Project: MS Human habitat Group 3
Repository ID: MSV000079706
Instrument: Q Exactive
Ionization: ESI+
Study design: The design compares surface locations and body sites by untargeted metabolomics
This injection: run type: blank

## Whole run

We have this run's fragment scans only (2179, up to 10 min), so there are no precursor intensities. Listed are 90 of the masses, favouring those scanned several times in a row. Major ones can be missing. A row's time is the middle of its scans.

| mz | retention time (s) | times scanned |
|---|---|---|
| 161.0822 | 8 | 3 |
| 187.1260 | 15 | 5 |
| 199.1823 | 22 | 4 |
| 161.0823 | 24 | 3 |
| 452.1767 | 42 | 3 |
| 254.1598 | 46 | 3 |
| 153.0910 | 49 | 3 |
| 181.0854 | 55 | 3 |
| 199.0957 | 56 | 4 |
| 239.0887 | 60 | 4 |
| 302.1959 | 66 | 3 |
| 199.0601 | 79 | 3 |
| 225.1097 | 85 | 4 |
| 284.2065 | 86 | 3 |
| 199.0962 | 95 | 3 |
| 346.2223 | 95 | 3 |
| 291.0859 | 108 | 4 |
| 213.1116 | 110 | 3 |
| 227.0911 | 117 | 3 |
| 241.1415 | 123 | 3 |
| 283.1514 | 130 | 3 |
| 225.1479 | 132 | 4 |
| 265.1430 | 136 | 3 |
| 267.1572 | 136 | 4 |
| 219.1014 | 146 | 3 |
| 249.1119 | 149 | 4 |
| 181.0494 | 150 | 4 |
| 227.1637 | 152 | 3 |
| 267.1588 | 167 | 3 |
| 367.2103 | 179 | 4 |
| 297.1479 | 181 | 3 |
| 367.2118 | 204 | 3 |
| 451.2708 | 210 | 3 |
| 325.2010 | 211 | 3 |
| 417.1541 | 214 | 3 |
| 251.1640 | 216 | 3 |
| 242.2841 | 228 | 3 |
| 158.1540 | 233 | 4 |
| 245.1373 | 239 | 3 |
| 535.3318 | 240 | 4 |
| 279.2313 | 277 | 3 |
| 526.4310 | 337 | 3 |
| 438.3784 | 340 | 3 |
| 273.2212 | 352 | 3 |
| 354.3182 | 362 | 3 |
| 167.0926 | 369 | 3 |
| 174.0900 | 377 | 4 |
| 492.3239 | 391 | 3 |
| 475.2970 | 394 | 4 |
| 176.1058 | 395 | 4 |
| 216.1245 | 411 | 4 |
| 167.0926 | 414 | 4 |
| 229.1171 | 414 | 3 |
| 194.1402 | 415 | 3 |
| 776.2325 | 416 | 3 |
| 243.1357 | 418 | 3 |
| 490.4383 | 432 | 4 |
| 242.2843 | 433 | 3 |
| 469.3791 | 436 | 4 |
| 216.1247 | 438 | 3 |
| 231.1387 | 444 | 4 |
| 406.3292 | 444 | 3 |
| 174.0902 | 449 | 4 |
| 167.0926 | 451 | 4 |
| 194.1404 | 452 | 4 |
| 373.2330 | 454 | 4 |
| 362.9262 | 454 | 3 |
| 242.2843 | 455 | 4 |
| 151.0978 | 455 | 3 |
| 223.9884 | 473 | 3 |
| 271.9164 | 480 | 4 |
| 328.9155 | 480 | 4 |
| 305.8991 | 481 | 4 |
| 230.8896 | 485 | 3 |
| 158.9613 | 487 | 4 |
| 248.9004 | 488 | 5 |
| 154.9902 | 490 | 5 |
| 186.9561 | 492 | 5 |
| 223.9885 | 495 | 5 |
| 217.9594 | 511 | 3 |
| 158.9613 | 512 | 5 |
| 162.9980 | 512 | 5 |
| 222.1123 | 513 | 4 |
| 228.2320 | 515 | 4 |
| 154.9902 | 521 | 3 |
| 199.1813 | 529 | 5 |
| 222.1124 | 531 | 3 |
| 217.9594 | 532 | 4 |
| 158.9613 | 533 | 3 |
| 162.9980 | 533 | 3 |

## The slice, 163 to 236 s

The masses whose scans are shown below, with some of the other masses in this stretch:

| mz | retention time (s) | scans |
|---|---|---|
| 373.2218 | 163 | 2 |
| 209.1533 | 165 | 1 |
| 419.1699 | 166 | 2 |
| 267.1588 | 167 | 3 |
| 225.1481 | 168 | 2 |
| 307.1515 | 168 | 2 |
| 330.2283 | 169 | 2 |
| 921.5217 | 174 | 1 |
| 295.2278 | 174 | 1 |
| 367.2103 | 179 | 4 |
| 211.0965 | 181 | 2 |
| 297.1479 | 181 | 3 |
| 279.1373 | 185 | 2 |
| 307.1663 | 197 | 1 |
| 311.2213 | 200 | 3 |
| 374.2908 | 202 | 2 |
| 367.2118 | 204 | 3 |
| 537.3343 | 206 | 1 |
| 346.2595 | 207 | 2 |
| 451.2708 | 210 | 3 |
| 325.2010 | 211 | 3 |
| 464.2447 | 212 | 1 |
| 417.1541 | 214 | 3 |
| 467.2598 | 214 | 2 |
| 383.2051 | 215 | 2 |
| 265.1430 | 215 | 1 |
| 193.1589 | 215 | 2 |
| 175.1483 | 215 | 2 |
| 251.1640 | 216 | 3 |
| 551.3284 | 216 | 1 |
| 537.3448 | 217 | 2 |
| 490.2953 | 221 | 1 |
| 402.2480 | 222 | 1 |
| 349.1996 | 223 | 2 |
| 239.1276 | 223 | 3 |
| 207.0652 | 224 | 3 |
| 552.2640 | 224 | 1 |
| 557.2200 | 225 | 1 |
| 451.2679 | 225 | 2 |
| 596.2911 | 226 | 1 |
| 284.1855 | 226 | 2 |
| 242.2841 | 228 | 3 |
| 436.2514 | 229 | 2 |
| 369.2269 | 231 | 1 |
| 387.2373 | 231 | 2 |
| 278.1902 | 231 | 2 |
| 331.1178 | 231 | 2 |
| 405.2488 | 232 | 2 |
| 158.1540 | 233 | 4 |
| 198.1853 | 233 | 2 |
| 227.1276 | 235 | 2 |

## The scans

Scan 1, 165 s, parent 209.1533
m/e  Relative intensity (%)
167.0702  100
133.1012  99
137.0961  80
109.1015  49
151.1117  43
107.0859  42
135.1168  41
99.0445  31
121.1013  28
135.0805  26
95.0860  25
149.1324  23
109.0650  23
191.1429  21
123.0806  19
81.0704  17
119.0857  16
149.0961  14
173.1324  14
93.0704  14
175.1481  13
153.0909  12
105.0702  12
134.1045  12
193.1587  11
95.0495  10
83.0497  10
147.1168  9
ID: Composition C13H21O2+; not identified further.
Peak formulas, by exact mass: 81.0704: C6H9+; 83.0497: C5H7O+; 93.0704: C7H9+; 95.0495: C6H7O+; 95.0860: C7H11+; 99.0445: C5H7O2+; 105.0702: C8H9+; 107.0859: C8H11+; 109.0650: C7H9O+; 109.1015: C8H13+; 119.0857: C9H11+ loss of C4H10O2; 121.1013: C9H13+ loss of C4H8O2; 133.1012: C10H13+ loss of C3H8O2; 135.0805: C9H11O+ loss of C4H10O; 135.1168: C10H15+ loss of C3H6O2; 137.0961: C9H13O+ loss of C4H8O; 147.1168: C11H15+ loss of C2H6O2; 149.0961: C10H13O+ loss of C3H8O; 149.1324: C11H17+ loss of C2H4O2; 151.1117: C10H15O+ loss of C3H6O; 153.0909: C9H13O2+ loss of C4H8; 173.1324: C13H17+ loss of 2 H2O; 191.1429: C13H19O+ loss of H2O

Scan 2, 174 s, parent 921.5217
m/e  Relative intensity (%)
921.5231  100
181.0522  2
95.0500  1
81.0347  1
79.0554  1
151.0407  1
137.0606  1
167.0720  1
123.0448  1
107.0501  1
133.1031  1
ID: Tentative composition C40H82NaO21+. This ion alone may not settle the call.

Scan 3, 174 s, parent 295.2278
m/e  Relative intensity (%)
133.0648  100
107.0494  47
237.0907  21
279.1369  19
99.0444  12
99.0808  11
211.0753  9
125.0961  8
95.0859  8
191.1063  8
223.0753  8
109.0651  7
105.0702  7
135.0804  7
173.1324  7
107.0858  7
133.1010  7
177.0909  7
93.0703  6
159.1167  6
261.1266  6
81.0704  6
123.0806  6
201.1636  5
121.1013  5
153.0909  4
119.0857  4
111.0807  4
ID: Likely formula C18H30O3 ([M+H]+, ion C18H31O3+).
Peak formulas, by exact mass: 81.0704: C6H9+; 93.0703: C7H9+; 95.0859: C7H11+; 99.0444: C5H7O2+; 99.0808: C6H11O+; 105.0702: C8H9+; 107.0494: C7H7O+; 107.0858: C8H11+; 109.0651: C7H9O+; 111.0807: C7H11O+; 119.0857: C9H11+; 121.1013: C9H13+; 133.0648: C9H9O+; 133.1010: C10H13+; 135.0804: C9H11O+; 153.0909: C9H13O2+; 159.1167: C12H15+; 201.1636: C15H21+

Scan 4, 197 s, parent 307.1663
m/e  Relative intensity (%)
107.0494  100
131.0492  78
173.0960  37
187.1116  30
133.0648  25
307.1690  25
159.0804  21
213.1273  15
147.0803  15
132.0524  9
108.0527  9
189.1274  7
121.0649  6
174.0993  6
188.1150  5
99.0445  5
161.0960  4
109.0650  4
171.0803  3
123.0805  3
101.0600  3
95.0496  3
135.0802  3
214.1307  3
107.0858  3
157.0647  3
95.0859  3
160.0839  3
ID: Formula candidates: C14H28O5P+ 0.34. By mass alone: 121.0649 C8H9O+, 107.0494 C7H7O+.

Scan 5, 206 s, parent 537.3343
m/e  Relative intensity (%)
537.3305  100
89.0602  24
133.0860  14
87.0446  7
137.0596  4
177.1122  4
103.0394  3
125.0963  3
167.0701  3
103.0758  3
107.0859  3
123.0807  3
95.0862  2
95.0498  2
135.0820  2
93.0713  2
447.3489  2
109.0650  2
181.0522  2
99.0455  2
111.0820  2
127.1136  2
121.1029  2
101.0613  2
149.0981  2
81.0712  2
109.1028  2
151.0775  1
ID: By mass alone: 133.0860 C6H13O3+, 109.0650 C7H9O+, 107.0859 C8H11+, 103.0758 C5H11O2+, 103.0394 C4H7O3+, 95.0862 C7H11+, 95.0498 C6H7O+, 89.0602 C4H9O2+, 87.0446 C4H7O2+.

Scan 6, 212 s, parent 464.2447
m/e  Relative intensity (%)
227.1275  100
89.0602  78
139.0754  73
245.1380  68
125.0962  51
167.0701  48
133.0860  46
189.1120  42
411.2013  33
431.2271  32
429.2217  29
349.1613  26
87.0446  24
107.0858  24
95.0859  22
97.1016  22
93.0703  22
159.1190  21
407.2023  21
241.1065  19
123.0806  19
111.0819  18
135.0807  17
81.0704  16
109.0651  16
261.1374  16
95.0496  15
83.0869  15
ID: Formula candidates: C25H38NO5S+ 0.27. By mass alone: 135.0807 C9H11O+, 133.0860 C6H13O3+, 109.0651 C7H9O+, 107.0858 C8H11+, 97.1016 C7H13+, 95.0859 C7H11+, 95.0496 C6H7O+, 93.0703 C7H9+, 89.0602 C4H9O2+, 87.0446 C4H7O2+, 81.0704 C6H9+.

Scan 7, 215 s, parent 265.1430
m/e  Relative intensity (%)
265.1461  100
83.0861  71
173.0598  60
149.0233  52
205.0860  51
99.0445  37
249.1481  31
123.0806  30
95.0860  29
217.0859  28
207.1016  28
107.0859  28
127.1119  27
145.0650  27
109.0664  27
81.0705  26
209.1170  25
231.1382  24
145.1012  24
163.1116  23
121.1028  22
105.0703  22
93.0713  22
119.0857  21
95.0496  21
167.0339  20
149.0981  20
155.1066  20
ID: Formula candidates: C15H21O4+ 0.66. If C15H21O4+: peaks explained: 217.0859 C13H13O3+, 209.1170 C12H17O3+, 207.1016 C12H15O3+, 205.0860 C12H13O3+, 167.0339 C8H7O4+, 163.1116 C11H15O+, 155.1066 C9H15O2+, 149.0233 C8H5O3+, 145.1012 C11H13+, 145.0650 C10H9O+, 127.1119 C8H15O+, 119.0857 C9H11+, 107.0859 C8H11+, 105.0703 C8H9+, 99.0445 C5H7O2+, 95.0860 C7H11+, 95.0496 C6H7O+, 83.0861 C6H11+, 81.0705 C6H9+. Mass differences fit C6H10O4 to 119.0857.

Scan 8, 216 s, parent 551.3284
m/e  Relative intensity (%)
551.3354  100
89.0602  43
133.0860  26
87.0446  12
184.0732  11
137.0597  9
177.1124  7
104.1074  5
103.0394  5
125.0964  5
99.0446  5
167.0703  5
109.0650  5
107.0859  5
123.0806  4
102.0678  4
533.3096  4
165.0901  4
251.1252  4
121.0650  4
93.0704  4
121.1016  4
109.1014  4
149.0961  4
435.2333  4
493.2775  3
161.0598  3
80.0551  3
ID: By mass alone: 149.0961 C10H13O+, 133.0860 C6H13O3+, 121.1016 C9H13+, 121.0650 C8H9O+, 109.1014 C8H13+, 109.0650 C7H9O+, 107.0859 C8H11+, 104.1074 C5H14NO+, 103.0394 C4H7O3+, 99.0446 C5H7O2+, 93.0704 C7H9+, 89.0602 C4H9O2+, 87.0446 C4H7O2+.

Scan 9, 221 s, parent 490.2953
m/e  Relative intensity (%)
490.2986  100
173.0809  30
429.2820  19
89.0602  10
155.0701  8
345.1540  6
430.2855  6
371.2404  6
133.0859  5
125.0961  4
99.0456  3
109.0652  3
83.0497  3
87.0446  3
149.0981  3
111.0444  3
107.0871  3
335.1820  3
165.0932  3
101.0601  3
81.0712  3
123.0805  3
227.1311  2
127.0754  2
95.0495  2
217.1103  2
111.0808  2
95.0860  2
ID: By mass alone: 133.0859 C6H13O3+, 127.0754 C7H11O2+, 111.0808 C7H11O+, 111.0444 C6H7O2+, 109.0652 C7H9O+, 101.0601 C5H9O2+, 95.0860 C7H11+, 95.0495 C6H7O+, 89.0602 C4H9O2+, 87.0446 C4H7O2+, 83.0497 C5H7O+.

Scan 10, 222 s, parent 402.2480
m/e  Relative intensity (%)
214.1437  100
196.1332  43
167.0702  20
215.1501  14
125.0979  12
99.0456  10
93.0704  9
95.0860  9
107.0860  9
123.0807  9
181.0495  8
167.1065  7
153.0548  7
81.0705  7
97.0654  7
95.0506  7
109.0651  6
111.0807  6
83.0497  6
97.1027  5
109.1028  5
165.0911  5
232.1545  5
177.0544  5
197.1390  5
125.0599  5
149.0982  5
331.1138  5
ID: Likely formula C20H35NO7 ([M+H]+, ion C20H36NO7+).
Peak formulas, by exact mass: 81.0705: C6H9+; 83.0497: C5H7O+; 93.0704: C7H9+; 95.0860: C7H11+; 97.0654: C6H9O+; 107.0860: C8H11+; 109.0651: C7H9O+; 111.0807: C7H11O+; 125.0599: C7H9O2+; 153.0548: C8H9O3+; 165.0911: C10H13O2+; 167.0702: C9H11O3+; 167.1065: C10H15O2+; 177.0544: C10H9O3+; 181.0495: C9H9O4+; 196.1332: C11H18NO2+; 214.1437: C11H20NO3+; 232.1545: C11H22NO4+
Candidates for C20H35NO7 [M+H]+, with the chance of each: O=C(O)CCCCCCCC(=O)NCCOC(=O)CCCCCCCC(=O)O (in silico): 0.14; something else: 0.86

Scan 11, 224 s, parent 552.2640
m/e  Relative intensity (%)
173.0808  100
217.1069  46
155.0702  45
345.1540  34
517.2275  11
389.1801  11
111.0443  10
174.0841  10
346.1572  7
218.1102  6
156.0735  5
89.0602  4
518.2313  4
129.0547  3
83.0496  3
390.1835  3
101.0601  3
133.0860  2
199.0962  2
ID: Likely formula C24H38O13 ([M+NH4]+, ion C24H42NO13+). Likely class: Carboxylic acids and derivatives.
Peak formulas, by exact mass: 89.0602: C4H9O2+; 111.0443: C6H7O2+; 155.0702: C8H11O3+; 173.0808: C8H13O4+; 217.1069: C10H17O5+; 345.1540: C16H25O8+; 389.1801: C18H29O9+; 517.2275: C24H37O12+ loss of H2O + NH3
Candidates for C24H38O13 [M+NH4]+, with the chance of each: O=C(O)CCCCC(=O)OCCOC(=O)CCCCC(=O)OCCOC(=O)CCCCC(=O)OCCO (in silico): 0.08; O=C(O)CCCCC(=O)OCCOCCOC(=O)CCCCC(=O)OCCOC(=O)CCCCC(=O)O (in silico): 0.03; something else: 0.89

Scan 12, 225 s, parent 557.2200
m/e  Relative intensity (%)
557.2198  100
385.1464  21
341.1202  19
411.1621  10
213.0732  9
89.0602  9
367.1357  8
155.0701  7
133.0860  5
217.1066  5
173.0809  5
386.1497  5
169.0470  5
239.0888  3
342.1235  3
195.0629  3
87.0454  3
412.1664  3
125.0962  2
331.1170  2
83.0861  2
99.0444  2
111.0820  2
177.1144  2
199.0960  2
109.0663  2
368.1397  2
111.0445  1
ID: Appears at about the same time as scan 11, and the two masses fit one molecule, C24H38O13, as [M+NH4]+ there and [M+Na]+ here. That would make the ion C24H38NaO13+.
Peak formulas, by exact mass: 83.0861: C6H11+; 89.0602: C4H9O2+; 99.0444: C5H7O2+; 111.0445: C6H7O2+; 133.0860: C6H13O3+; 155.0701: C8H11O3+; 169.0470: C6H10NaO4+; 173.0809: C8H13O4+; 195.0629: C8H12NaO4+; 199.0960: C10H15O4+; 213.0732: C8H14NaO5+; 217.1066: C10H17O5+; 239.0888: C10H16NaO5+; 331.1170: C16H20NaO6+; 341.1202: C14H22NaO8+; 367.1357: C16H24NaO8+; 385.1464: C16H26NaO9+; 411.1621: C18H28NaO9+; 557.2198: C24H38NaO13+ precursor
Candidates for C24H38O13 [M+Na]+, with the chance of each: O=C(O)CCCCC(=O)OCCOC(=O)CCCCC(=O)OCCOC(=O)CCCCC(=O)OCCO (in silico): 0.14; something else: 0.86

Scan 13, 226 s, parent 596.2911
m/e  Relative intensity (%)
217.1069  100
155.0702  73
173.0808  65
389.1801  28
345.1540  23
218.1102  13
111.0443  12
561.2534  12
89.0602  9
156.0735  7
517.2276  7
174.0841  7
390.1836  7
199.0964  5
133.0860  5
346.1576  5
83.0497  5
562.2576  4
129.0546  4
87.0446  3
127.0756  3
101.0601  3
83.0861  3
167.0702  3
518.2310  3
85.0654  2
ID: Likely formula C26H42O14 ([M+NH4]+, ion C26H46NO14+). Likely class: Carboxylic acids and derivatives.
Peak formulas, by exact mass: 83.0497: C5H7O+; 89.0602: C4H9O2+; 111.0443: C6H7O2+; 133.0860: C6H13O3+; 155.0702: C8H11O3+; 173.0808: C8H13O4+; 199.0964: C10H15O4+; 217.1069: C10H17O5+; 345.1540: C16H25O8+; 389.1801: C18H29O9+; 517.2276: C24H37O12+; 561.2534: C26H41O13+ loss of H2O + NH3
Candidates for C26H42O14 [M+NH4]+, with the chance of each: O=C(O)CCCCC(=O)OCCOCCOC(=O)CCCCC(=O)OCCOCCOC(=O)CCCCC(=O)O (in silico): 0.19; something else: 0.81

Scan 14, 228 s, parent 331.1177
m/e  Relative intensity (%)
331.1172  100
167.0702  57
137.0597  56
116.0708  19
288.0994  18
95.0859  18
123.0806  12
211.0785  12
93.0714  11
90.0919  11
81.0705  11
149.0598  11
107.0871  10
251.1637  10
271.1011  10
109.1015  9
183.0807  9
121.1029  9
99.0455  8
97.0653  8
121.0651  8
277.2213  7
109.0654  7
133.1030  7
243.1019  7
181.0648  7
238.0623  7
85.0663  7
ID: Composition C18H19O6+; not identified further.
Peak formulas, by exact mass: 81.0705: C6H9+; 95.0859: C7H11+; 97.0653: C6H9O+; 109.0654: C7H9O+; 109.1015: C8H13+; 121.0651: C8H9O+; 137.0597: C8H9O2+; 149.0598: C9H9O2+; 167.0702: C9H11O3+; 181.0648: C13H9O+; 183.0807: C13H11O+; 238.0623: C15H10O3+•; 243.1019: C15H15O3+ loss of C3H4O3; 288.0994: C16H16O5+•; 331.1172: C18H19O6+ precursor

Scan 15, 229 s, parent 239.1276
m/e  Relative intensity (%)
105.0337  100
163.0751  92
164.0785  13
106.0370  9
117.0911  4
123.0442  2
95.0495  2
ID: Likely formula C13H18O4 ([M+H]+, ion C13H19O4+). Likely class: Benzene and substituted derivatives.
Peak formulas, by exact mass: 105.0337: C7H5O+; 117.0911: C6H13O2+; 163.0751: C10H11O2+ loss of C3H8O2

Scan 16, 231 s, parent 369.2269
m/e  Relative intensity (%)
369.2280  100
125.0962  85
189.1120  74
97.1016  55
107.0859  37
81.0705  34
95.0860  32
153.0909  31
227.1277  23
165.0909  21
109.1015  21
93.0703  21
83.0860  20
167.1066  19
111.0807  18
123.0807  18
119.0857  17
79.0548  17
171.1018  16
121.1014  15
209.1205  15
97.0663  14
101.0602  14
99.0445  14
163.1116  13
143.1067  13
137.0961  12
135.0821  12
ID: Composition C20H33O6+; not identified further.
Peak formulas, by exact mass: 79.0548: C6H7+; 81.0705: C6H9+; 83.0860: C6H11+; 93.0703: C7H9+; 95.0860: C7H11+; 97.1016: C7H13+; 99.0445: C5H7O2+; 101.0602: C5H9O2+; 107.0859: C8H11+; 109.1015: C8H13+; 111.0807: C7H11O+; 119.0857: C9H11+; 121.1014: C9H13+; 137.0961: C9H13O+; 143.1067: C8H15O2+; 153.0909: C9H13O2+; 163.1116: C11H15O+; 165.0909: C10H13O2+; 167.1066: C10H15O2+; 171.1018: C9H15O3+; 189.1120: C9H17O4+; 227.1277: C12H19O4+; 369.2280: C20H33O6+ precursor

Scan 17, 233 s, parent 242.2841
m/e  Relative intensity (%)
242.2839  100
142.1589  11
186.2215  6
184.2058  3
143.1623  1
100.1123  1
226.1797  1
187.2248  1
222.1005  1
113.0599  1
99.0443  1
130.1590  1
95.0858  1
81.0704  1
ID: [M]+ of C16H36N: Tetrabutylammonium, CCCC[N+](CCCC)(CCCC)CCCC. Likely class: Organonitrogen compounds.
Peak formulas, by exact mass: 100.1123: C6H14N+; 130.1590: C8H20N+; 142.1589: C9H20N+; 184.2058: C12H26N+ loss of C4H10; 186.2215: C12H28N+ loss of C4H8; 242.2839: C16H36N+ precursor
Candidates for C16H36N [M]+, with the chance of each: Tetrabutylammonium, CCCC[N+](CCCC)(CCCC)CCCC: 0.95; something else: 0.05

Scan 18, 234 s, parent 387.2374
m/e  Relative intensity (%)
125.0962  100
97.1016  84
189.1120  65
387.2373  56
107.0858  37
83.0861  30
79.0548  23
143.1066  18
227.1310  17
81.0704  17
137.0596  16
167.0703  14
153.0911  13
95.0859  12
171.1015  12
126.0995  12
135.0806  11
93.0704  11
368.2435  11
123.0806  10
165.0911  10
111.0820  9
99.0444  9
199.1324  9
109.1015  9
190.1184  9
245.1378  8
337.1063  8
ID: Composition C20H35O7+; not identified further.
Peak formulas, by exact mass: 79.0548: C6H7+; 81.0704: C6H9+; 83.0861: C6H11+; 93.0704: C7H9+; 95.0859: C7H11+; 97.1016: C7H13+; 99.0444: C5H7O2+; 107.0858: C8H11+; 109.1015: C8H13+; 135.0806: C9H11O+; 137.0596: C8H9O2+; 143.1066: C8H15O2+; 153.0911: C9H13O2+; 165.0911: C10H13O2+; 167.0703: C9H11O3+; 171.1015: C9H15O3+; 189.1120: C9H17O4+; 199.1324: C11H19O3+; 245.1378: C12H21O5+; 387.2373: C20H35O7+ precursor

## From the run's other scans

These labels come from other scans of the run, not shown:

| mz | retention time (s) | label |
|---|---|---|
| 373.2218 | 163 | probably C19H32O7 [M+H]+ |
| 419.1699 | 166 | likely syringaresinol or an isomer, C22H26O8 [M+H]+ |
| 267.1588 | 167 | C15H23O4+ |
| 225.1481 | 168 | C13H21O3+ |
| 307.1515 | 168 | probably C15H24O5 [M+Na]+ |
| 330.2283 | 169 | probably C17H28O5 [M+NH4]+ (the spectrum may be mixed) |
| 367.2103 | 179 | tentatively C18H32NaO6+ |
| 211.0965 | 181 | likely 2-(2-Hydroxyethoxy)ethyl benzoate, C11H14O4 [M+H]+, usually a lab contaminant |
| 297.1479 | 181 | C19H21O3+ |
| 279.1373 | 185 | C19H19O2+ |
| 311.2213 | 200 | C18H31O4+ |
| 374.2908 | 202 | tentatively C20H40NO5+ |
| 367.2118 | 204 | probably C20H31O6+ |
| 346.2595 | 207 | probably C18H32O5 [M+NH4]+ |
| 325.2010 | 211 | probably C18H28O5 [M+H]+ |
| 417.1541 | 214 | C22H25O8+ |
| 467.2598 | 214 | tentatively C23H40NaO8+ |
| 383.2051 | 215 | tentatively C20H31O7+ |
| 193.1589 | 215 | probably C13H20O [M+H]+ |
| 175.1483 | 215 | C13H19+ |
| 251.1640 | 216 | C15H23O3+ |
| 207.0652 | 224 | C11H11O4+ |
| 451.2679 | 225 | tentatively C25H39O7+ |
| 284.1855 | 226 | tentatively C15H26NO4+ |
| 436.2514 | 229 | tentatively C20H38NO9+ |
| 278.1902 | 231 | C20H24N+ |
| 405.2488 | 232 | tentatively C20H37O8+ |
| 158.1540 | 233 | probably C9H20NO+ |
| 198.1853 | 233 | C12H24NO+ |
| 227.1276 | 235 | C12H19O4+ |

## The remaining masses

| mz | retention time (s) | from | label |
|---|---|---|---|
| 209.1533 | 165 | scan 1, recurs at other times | C13H21O2+ (perhaps background, or a peak's tail) |
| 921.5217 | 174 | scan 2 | tentatively C40H82NaO21+ |
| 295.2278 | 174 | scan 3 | probably C18H30O3 [M+H]+ |
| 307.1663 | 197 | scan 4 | no label |
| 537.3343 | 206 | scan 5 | no label |
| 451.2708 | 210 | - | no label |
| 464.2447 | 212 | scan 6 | no label |
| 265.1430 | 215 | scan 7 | no label |
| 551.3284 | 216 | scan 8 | no label |
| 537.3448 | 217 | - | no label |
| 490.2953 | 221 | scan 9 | no label |
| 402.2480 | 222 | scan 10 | probably C20H35NO7 [M+H]+ |
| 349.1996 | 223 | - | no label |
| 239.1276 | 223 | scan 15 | probably C13H18O4 [M+H]+ |
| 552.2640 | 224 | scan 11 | probably C24H38O13 [M+NH4]+ |
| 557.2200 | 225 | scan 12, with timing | probably [M+Na]+ of the molecule that gives 552.2640 (C24H38O13) |
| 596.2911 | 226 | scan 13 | probably C26H42O14 [M+NH4]+ |
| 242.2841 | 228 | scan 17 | Tetrabutylammonium, C16H36N [M]+, usually a lab contaminant |
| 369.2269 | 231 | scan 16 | C20H33O6+ |
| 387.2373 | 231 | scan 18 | C20H35O7+ |
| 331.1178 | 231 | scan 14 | C18H19O6+ |

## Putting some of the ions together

- At 224 s, 2 masses probably come from one molecule, C24H38O13: 552.2640 [M+NH4]+ and 557.2200 [M+Na]+.